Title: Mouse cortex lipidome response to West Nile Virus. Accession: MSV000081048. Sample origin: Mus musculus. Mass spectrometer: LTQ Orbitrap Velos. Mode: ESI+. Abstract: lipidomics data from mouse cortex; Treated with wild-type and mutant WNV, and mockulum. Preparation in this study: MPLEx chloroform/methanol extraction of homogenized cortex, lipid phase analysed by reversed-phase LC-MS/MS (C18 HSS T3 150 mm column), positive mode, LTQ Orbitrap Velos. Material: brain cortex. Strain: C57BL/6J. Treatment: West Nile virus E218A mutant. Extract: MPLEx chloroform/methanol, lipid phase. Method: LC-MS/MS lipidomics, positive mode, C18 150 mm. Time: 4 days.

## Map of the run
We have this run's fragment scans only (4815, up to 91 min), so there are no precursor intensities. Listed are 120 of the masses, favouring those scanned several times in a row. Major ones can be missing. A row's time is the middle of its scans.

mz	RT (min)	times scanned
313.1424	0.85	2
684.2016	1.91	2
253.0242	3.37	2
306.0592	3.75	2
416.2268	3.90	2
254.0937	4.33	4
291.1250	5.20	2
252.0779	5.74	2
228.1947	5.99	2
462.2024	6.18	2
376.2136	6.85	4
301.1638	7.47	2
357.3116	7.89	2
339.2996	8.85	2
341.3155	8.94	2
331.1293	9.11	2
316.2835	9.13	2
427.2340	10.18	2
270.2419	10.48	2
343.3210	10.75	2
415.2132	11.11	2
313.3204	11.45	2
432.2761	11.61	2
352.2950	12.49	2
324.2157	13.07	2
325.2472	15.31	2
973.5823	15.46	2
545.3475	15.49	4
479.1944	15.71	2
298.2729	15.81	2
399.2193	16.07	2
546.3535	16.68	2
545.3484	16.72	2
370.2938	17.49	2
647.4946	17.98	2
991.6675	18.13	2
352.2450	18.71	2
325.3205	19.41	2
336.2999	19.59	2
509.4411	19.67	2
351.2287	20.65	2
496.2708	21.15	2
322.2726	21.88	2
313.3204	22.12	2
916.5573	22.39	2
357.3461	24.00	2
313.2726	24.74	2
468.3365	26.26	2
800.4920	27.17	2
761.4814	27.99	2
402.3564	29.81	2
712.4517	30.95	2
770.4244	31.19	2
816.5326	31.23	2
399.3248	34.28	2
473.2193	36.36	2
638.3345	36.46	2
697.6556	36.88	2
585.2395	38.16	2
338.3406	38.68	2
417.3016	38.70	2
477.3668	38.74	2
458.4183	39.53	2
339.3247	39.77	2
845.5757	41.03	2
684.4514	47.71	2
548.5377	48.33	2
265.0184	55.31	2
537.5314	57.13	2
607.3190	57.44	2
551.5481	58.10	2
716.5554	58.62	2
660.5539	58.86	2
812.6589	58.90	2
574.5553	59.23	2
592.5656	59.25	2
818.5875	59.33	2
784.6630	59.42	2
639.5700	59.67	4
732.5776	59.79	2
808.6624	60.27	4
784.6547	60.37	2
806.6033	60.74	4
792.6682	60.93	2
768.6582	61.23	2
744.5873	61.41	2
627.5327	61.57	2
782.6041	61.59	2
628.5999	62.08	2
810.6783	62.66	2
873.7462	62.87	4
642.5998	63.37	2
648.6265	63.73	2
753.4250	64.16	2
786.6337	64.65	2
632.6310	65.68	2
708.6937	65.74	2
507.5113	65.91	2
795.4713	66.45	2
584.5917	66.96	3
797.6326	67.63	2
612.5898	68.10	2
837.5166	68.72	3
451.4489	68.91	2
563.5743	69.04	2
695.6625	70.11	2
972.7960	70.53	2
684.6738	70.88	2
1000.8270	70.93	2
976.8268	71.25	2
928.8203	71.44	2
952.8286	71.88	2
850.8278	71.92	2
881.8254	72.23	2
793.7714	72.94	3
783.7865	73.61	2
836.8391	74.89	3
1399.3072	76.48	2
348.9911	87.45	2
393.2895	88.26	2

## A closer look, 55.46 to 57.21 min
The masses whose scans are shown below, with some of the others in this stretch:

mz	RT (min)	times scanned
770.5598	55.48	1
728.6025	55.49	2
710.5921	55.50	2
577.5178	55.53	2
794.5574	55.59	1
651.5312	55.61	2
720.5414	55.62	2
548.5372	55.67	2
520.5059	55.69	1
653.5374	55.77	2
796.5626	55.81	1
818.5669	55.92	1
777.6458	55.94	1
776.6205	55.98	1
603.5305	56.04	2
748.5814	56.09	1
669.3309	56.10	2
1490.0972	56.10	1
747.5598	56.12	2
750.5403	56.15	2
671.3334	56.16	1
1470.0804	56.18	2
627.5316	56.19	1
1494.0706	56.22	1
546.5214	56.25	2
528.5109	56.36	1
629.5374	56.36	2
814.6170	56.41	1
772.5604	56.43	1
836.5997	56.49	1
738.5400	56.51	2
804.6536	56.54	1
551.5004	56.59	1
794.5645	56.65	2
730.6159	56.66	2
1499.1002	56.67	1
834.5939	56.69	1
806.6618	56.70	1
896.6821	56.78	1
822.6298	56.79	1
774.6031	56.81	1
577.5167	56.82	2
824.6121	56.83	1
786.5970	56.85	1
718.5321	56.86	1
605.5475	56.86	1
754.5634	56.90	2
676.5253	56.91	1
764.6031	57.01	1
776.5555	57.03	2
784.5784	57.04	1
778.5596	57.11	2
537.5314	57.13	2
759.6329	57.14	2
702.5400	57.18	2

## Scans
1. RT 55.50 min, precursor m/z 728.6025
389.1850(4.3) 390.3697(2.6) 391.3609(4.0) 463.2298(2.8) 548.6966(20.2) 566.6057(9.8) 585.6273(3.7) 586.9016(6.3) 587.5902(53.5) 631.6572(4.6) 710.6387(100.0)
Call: Composition C42H82NO8+; not identified further. A better scan would help confirm this. Much of the strong signal is not assigned to this ion.

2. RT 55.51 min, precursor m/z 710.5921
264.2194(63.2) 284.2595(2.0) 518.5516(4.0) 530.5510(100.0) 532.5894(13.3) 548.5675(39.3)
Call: Composition C42H80NO7+; not identified further. A better scan would help confirm this.

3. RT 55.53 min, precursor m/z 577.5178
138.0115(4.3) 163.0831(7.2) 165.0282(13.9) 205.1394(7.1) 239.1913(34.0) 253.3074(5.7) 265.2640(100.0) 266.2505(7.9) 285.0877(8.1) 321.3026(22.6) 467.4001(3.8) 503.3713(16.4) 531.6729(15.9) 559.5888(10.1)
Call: Composition C37H69O4+; not identified further. A better scan would help confirm this.

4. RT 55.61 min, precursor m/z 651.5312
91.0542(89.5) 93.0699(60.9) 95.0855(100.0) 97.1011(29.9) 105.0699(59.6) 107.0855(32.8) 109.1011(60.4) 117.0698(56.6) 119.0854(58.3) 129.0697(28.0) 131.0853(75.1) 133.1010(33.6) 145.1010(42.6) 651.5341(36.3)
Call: Likely formula C43H72O5 ([M+H-H2O]+, ion C43H71O4+).
Peaks: 651.5341 = C43H71O4+ (precursor); 145.1010 = C11H13+; 133.1010 = C10H13+; 131.0853 = C10H11+; 129.0697 = C10H9+; 119.0854 = C9H11+; 117.0698 = C9H9+; 109.1011 = C8H13+; 107.0855 = C8H11+; 105.0699 = C8H9+; 97.1011 = C7H13+; 95.0855 = C7H11+; 93.0699 = C7H9+; 91.0542 = C7H7+

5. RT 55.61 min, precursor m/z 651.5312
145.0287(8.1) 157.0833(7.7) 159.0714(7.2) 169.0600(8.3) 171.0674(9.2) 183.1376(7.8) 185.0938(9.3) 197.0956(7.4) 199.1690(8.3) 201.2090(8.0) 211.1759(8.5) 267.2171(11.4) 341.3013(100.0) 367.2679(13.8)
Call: Composition C43H71O4+; not identified further. A better scan would help confirm this. Much of the strong signal is not assigned to this ion.

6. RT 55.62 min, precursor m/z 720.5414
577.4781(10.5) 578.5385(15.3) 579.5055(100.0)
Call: Best ion formula, uncertain: C39H77NO8P+. The selected precursor is its M+2 isotope peak.

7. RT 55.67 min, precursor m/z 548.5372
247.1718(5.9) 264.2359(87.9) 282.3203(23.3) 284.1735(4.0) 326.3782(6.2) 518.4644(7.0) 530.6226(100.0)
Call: Composition C36H70NO2+; not identified further. A better scan would help confirm this. Much of the strong signal is not assigned to this ion.

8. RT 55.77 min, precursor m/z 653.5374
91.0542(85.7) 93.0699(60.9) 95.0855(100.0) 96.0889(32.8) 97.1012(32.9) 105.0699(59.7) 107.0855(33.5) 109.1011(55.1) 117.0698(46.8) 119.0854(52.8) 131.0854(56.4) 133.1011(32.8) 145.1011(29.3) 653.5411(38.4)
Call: By mass alone: 145.1011 C11H13+, 133.1011 C10H13+, 131.0854 C10H11+, 119.0854 C9H11+, 117.0698 C9H9+, 109.1011 C8H13+, 107.0855 C8H11+, 105.0699 C8H9+, 97.1012 C7H13+, 95.0855 C7H11+, 93.0699 C7H9+, 91.0542 C7H7+. Often a marker: 91.0542 (benzyl or tropylium); isomers are possible.

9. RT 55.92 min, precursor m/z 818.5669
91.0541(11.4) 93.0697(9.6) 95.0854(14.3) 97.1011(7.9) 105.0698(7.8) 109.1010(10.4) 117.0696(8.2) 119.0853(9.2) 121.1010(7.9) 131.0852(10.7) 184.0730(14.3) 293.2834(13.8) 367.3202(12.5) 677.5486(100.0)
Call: Composition C47H81NO8P+; not identified further.
Peaks: 677.5486 = C45H73O4+; 367.3202 = C23H43O3+; 293.2834 = C20H37O+; 184.0730 = C5H15NO4P+; 131.0852 = C10H11+; 121.1010 = C9H13+; 119.0853 = C9H11+; 117.0696 = C9H9+; 109.1010 = C8H13+; 105.0698 = C8H9+; 97.1011 = C7H13+; 95.0854 = C7H11+; 93.0697 = C7H9+; 91.0541 = C7H7+

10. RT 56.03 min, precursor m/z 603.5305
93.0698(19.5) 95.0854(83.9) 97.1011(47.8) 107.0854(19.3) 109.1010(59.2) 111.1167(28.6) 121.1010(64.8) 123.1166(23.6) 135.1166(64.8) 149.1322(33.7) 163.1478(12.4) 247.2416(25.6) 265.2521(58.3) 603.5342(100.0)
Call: Likely formula C39H72O5 ([M+H-H2O]+, ion C39H71O4+).
Peaks: 603.5342 = C39H71O4+ (precursor); 265.2521 = C18H33O+; 247.2416 = C18H31+; 163.1478 = C12H19+; 149.1322 = C11H17+; 135.1166 = C10H15+; 123.1166 = C9H15+; 121.1010 = C9H13+; 111.1167 = C8H15+; 109.1010 = C8H13+; 107.0854 = C8H11+; 97.1011 = C7H13+; 95.0854 = C7H11+; 93.0698 = C7H9+

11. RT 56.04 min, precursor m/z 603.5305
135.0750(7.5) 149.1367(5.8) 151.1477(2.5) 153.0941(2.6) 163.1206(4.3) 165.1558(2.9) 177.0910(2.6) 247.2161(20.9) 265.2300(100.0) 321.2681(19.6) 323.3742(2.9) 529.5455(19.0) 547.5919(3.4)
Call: Composition C39H71O4+; not identified further. A better scan would help confirm this.

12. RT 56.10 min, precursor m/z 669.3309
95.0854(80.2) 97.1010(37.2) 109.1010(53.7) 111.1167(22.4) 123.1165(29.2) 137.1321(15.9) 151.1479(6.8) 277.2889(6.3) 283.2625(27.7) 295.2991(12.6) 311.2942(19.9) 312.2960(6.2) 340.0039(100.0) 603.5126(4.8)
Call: By mass alone: 151.1479 C11H19+, 137.1321 C10H17+, 123.1165 C9H15+, 111.1167 C8H15+, 109.1010 C8H13+, 97.1010 C7H13+, 95.0854 C7H11+.

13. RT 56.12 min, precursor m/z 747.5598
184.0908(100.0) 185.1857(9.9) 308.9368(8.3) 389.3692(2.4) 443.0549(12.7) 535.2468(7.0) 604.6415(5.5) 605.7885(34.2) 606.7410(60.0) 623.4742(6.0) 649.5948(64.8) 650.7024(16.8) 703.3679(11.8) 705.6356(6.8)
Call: Best ion formula, uncertain: C40H80N2O8P+. A better scan would help confirm this. Much of the strong signal is not assigned to this ion.

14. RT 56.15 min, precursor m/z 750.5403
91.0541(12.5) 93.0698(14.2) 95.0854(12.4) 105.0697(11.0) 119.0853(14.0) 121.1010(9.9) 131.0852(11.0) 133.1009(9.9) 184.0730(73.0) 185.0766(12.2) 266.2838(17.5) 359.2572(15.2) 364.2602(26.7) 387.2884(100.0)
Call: Composition C43H77NO7P+; not identified further.
Peaks: 387.2884 = C25H39O3+; 364.2602 = C18H39NO4P+; 359.2572 = C23H35O3+; 266.2838 = C18H36N+; 184.0730 = C5H15NO4P+; 133.1009 = C10H13+; 131.0852 = C10H11+; 121.1010 = C9H13+; 119.0853 = C9H11+; 105.0697 = C8H9+; 95.0854 = C7H11+; 93.0698 = C7H9+; 91.0541 = C7H7+

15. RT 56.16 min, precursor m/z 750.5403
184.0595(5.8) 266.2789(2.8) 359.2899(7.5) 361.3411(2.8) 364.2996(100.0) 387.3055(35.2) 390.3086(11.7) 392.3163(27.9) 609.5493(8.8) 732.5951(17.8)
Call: Composition C43H77NO7P+; not identified further. A better scan would help confirm this.
Peaks: 392.3163 = C24H42NO3+; 387.3055 = C29H39+; 364.2996 = C26H38N+; 184.0595 = C8H10NO4+

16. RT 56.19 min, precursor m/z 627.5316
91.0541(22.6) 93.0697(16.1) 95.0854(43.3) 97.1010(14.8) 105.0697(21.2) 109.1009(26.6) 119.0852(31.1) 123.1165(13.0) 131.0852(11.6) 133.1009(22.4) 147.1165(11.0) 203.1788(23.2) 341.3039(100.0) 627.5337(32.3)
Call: Likely formula C41H72O5 ([M+H-H2O]+, ion C41H71O4+). Class: Glycerolipids.
Peaks: 627.5337 = C41H71O4+ (precursor); 341.3039 = C21H41O3+; 203.1788 = C15H23+; 147.1165 = C11H15+; 133.1009 = C10H13+; 131.0852 = C10H11+; 123.1165 = C9H15+; 119.0852 = C9H11+; 109.1009 = C8H13+; 105.0697 = C8H9+; 97.1010 = C7H13+; 95.0854 = C7H11+; 93.0697 = C7H9+; 91.0541 = C7H7+

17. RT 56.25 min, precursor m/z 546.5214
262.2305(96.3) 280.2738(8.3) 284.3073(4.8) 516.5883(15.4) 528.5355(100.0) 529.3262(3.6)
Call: Composition C36H68NO2+; not identified further. A better scan would help confirm this. Much of the strong signal is not assigned to this ion.

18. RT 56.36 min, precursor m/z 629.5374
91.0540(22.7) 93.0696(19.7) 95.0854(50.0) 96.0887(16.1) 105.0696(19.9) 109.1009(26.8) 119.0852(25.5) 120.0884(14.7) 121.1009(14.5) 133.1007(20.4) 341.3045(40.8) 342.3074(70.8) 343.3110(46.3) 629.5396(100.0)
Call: By mass alone: 133.1007 C10H13+, 121.1009 C9H13+, 119.0852 C9H11+, 109.1009 C8H13+, 105.0696 C8H9+, 95.0854 C7H11+, 93.0696 C7H9+, 91.0540 C7H7+. Often a marker: 91.0540 (benzyl or tropylium); isomers are possible.

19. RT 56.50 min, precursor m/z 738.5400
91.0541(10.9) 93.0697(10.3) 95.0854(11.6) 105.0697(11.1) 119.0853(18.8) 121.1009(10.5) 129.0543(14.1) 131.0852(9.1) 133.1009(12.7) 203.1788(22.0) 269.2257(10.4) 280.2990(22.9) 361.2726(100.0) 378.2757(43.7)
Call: Composition C42H77NO7P+; not identified further.
Peaks: 378.2757 = C19H41NO4P+; 361.2726 = C23H37O3+; 280.2990 = C19H38N+; 269.2257 = C20H29+; 203.1788 = C15H23+; 133.1009 = C10H13+; 131.0852 = C10H11+; 129.0543 = C6H9O3+; 121.1009 = C9H13+; 119.0853 = C9H11+; 105.0697 = C8H9+; 95.0854 = C7H11+; 93.0697 = C7H9+; 91.0541 = C7H7+

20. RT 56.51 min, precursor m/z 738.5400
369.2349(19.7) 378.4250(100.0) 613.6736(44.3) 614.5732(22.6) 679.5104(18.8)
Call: Best ion formula, uncertain: C42H77NO7P+.

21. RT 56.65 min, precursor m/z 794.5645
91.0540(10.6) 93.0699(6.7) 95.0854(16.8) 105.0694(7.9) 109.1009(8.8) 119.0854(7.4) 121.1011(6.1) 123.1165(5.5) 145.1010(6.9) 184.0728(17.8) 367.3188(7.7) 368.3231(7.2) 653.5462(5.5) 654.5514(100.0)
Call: Composition C45H81NO8P+; not identified further.
Peaks: 367.3188 = C23H43O3+; 184.0728 = C5H15NO4P+; 145.1010 = C11H13+; 123.1165 = C9H15+; 121.1011 = C9H13+; 119.0854 = C9H11+; 109.1009 = C8H13+; 105.0694 = C8H9+; 95.0854 = C7H11+; 93.0699 = C7H9+; 91.0540 = C7H7+

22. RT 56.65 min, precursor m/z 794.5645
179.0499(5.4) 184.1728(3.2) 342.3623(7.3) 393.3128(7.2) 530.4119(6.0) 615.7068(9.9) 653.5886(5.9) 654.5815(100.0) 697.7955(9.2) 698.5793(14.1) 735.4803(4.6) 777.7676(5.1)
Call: Probably PE 40:5, C45H80NO8P, as [M+H]+. A better scan would help confirm this.
Peaks: 654.5815 = C43H76NO3+; 653.5886 = C44H77O3+

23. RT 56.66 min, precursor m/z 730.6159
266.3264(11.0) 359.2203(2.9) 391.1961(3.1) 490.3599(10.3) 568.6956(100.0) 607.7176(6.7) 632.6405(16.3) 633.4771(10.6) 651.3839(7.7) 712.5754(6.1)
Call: Composition C42H84NO8+; not identified further. A better scan would help confirm this. Much of the strong signal is not assigned to this ion.

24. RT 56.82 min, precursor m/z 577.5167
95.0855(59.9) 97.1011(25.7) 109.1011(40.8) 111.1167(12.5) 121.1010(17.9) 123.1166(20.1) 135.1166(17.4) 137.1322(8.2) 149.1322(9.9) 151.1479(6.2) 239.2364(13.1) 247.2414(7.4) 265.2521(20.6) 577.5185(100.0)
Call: Composition C37H69O4+; not identified further. Class: Glycerolipids.
Peaks: 577.5185 = C37H69O4+ (precursor); 265.2521 = C18H33O+; 247.2414 = C18H31+; 239.2364 = C16H31O+; 151.1479 = C11H19+; 149.1322 = C11H17+; 137.1322 = C10H17+; 135.1166 = C10H15+; 123.1166 = C9H15+; 121.1010 = C9H13+; 111.1167 = C8H15+; 109.1011 = C8H13+; 97.1011 = C7H13+; 95.0855 = C7H11+

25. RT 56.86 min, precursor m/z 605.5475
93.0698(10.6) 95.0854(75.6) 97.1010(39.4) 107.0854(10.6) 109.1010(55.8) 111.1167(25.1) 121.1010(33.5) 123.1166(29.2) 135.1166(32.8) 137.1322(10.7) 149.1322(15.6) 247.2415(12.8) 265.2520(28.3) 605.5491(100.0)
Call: Likely formula C39H74O5 ([M+H-H2O]+, ion C39H73O4+).
Peaks: 605.5491 = C39H73O4+ (precursor); 265.2520 = C18H33O+; 247.2415 = C18H31+; 149.1322 = C11H17+; 137.1322 = C10H17+; 135.1166 = C10H15+; 123.1166 = C9H15+; 121.1010 = C9H13+; 111.1167 = C8H15+; 109.1010 = C8H13+; 107.0854 = C8H11+; 97.1010 = C7H13+; 95.0854 = C7H11+; 93.0698 = C7H9+

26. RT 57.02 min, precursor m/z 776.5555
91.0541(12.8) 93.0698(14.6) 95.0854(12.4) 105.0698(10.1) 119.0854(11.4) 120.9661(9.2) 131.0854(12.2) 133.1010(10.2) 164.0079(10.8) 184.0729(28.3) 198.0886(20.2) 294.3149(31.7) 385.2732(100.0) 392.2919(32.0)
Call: Composition C45H79NO7P+; not identified further.
Peaks: 392.2919 = C20H43NO4P+; 385.2732 = C25H37O3+; 294.3149 = C20H40N+; 198.0886 = C6H17NO4P+; 184.0729 = C5H15NO4P+; 133.1010 = C10H13+; 131.0854 = C10H11+; 119.0854 = C9H11+; 105.0698 = C8H9+; 95.0854 = C7H11+; 93.0698 = C7H9+; 91.0541 = C7H7+

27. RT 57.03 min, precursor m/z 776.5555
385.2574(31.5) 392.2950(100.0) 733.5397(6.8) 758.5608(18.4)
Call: Composition C45H79NO7P+; not identified further. Class: Glycerophospholipids. A better scan would help confirm this.
Peaks: 392.2950 = C27H38NO+

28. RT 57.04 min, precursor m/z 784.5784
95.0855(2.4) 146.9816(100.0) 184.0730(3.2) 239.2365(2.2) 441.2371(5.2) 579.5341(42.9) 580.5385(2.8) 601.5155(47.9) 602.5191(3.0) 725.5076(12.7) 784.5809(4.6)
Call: Best ion formula, uncertain: C42H84NNaO8P+. Class: Glycerophospholipids.
Peaks: 784.5809 = C42H84NNaO8P+ (precursor); 725.5076 = C39H75NaO8P+ loss of C3H9N; 579.5341 = C37H71O4+; 441.2371 = C21H39NaO6P+; 146.9816 = C2H5NaO4P+

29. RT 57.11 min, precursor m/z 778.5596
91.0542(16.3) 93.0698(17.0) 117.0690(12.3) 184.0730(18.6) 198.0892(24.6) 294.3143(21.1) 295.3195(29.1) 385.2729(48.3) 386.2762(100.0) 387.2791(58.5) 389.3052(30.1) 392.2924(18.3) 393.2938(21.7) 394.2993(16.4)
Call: By mass alone: 117.0690 C9H9+, 93.0698 C7H9+, 91.0542 C7H7+. Often a marker: 91.0542 (benzyl or tropylium); isomers are possible.

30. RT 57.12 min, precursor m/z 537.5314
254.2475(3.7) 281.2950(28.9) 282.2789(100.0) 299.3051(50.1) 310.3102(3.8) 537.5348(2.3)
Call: Tentatively N-[2-(hexadecanoylamino)ethyl]hexadecanamide, CCCCCCCCCCCCCCCC(=O)NCCNC(=O)CCCCCCCCCCCCCCC or a related isomer (C34H68N2O2, [M+H]+).
Peaks: 537.5348 = C34H69N2O2+ (precursor); 299.3051 = C18H39N2O+; 282.2789 = C18H36NO+; 281.2950 = C18H37N2+

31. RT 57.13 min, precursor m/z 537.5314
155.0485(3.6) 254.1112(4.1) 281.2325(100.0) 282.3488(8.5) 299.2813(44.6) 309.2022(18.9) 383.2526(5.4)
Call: Composition C34H69N2O2+; not identified further. A better scan would help confirm this.

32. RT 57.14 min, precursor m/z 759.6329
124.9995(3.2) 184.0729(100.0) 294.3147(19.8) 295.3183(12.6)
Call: [M+H]+ of SM 38:1;O2, C43H87N2O6P (rule-based lipid annotation). Only the total of carbons and double bonds is known.
Peaks: 294.3147 = C20H40N+; 184.0729 = C5H15NO4P+

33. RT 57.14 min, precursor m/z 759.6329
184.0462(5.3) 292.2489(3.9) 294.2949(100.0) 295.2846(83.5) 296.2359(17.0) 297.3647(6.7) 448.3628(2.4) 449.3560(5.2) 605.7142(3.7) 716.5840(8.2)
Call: Composition C43H88N2O6P+; not identified further. A better scan would help confirm this.

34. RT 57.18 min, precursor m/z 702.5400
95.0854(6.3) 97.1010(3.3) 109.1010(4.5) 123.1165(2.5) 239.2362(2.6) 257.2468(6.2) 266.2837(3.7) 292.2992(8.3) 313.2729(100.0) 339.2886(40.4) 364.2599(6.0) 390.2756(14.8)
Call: Composition C39H77NO7P+; not identified further.
Peaks: 390.2756 = C20H41NO4P+; 364.2599 = C18H39NO4P+; 339.2886 = C21H39O3+; 313.2729 = C19H37O3+; 292.2992 = C20H38N+; 257.2468 = C16H33O2+; 109.1010 = C8H13+; 95.0854 = C7H11+

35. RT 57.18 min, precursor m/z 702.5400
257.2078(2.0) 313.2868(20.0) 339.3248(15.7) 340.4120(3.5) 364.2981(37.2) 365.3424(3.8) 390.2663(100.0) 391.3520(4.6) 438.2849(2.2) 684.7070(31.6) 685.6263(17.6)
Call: Best ion formula, uncertain: C39H77NO7P+. A better scan would help confirm this. Much of the strong signal is not assigned to this ion.

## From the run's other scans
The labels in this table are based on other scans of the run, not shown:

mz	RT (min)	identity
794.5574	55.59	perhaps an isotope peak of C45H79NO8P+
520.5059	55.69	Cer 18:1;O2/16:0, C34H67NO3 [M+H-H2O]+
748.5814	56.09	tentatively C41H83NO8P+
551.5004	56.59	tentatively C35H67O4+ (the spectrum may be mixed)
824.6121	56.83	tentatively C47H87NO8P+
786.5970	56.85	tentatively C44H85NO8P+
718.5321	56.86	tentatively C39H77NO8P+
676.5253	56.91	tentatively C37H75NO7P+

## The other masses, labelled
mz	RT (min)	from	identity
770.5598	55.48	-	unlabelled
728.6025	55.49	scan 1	probably C42H82NO8+ (the spectrum may be mixed)
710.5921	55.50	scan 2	probably C42H80NO7+
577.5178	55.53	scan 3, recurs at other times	probably C37H69O4+ (perhaps background, or a peak's tail)
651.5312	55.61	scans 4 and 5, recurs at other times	probably C43H72O5 [M+H-H2O]+ (perhaps background, or a peak's tail)
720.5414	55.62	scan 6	perhaps an isotope peak of C39H77NO8P+
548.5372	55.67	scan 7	probably C36H70NO2+ (the spectrum may be mixed)
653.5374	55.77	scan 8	unlabelled
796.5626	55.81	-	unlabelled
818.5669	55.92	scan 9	C47H81NO8P+
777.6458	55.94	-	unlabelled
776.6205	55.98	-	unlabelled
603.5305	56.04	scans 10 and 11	probably C39H72O5 [M+H-H2O]+
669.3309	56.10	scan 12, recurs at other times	unlabelled (perhaps background, or a peak's tail)
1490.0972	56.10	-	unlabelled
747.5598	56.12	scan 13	tentatively C40H80N2O8P+ (the spectrum may be mixed)
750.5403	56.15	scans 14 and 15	C43H77NO7P+
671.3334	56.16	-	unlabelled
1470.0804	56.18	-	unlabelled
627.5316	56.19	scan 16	probably C41H72O5 [M+H-H2O]+
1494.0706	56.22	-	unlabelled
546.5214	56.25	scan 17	probably C36H68NO2+ (the spectrum may be mixed)
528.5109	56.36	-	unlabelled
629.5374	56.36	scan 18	unlabelled
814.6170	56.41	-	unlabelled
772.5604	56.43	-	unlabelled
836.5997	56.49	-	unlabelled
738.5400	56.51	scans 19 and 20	C42H77NO7P+
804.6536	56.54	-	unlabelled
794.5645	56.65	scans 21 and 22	likely PE 40:5, C45H80NO8P [M+H]+
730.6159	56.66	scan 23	probably C42H84NO8+ (the spectrum may be mixed)
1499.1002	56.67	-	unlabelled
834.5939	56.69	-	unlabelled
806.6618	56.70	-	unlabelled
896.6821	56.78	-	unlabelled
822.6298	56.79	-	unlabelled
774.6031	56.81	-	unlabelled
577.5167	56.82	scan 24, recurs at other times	C37H69O4+ (perhaps background, or a peak's tail)
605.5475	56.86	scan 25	probably C39H74O5 [M+H-H2O]+
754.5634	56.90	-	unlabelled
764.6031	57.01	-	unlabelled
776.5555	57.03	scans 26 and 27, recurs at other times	C45H79NO7P+ (perhaps background, or a peak's tail)
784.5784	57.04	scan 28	tentatively C42H84NNaO8P+
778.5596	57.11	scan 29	unlabelled
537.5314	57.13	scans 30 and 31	tentatively N-[2-(hexadecanoylamino)ethyl]hexadecanamide or an isomer, C34H68N2O2 [M+H]+, usually a lab contaminant
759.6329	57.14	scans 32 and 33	SM 38:1;O2, C43H87N2O6P [M+H]+
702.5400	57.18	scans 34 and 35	C39H77NO7P+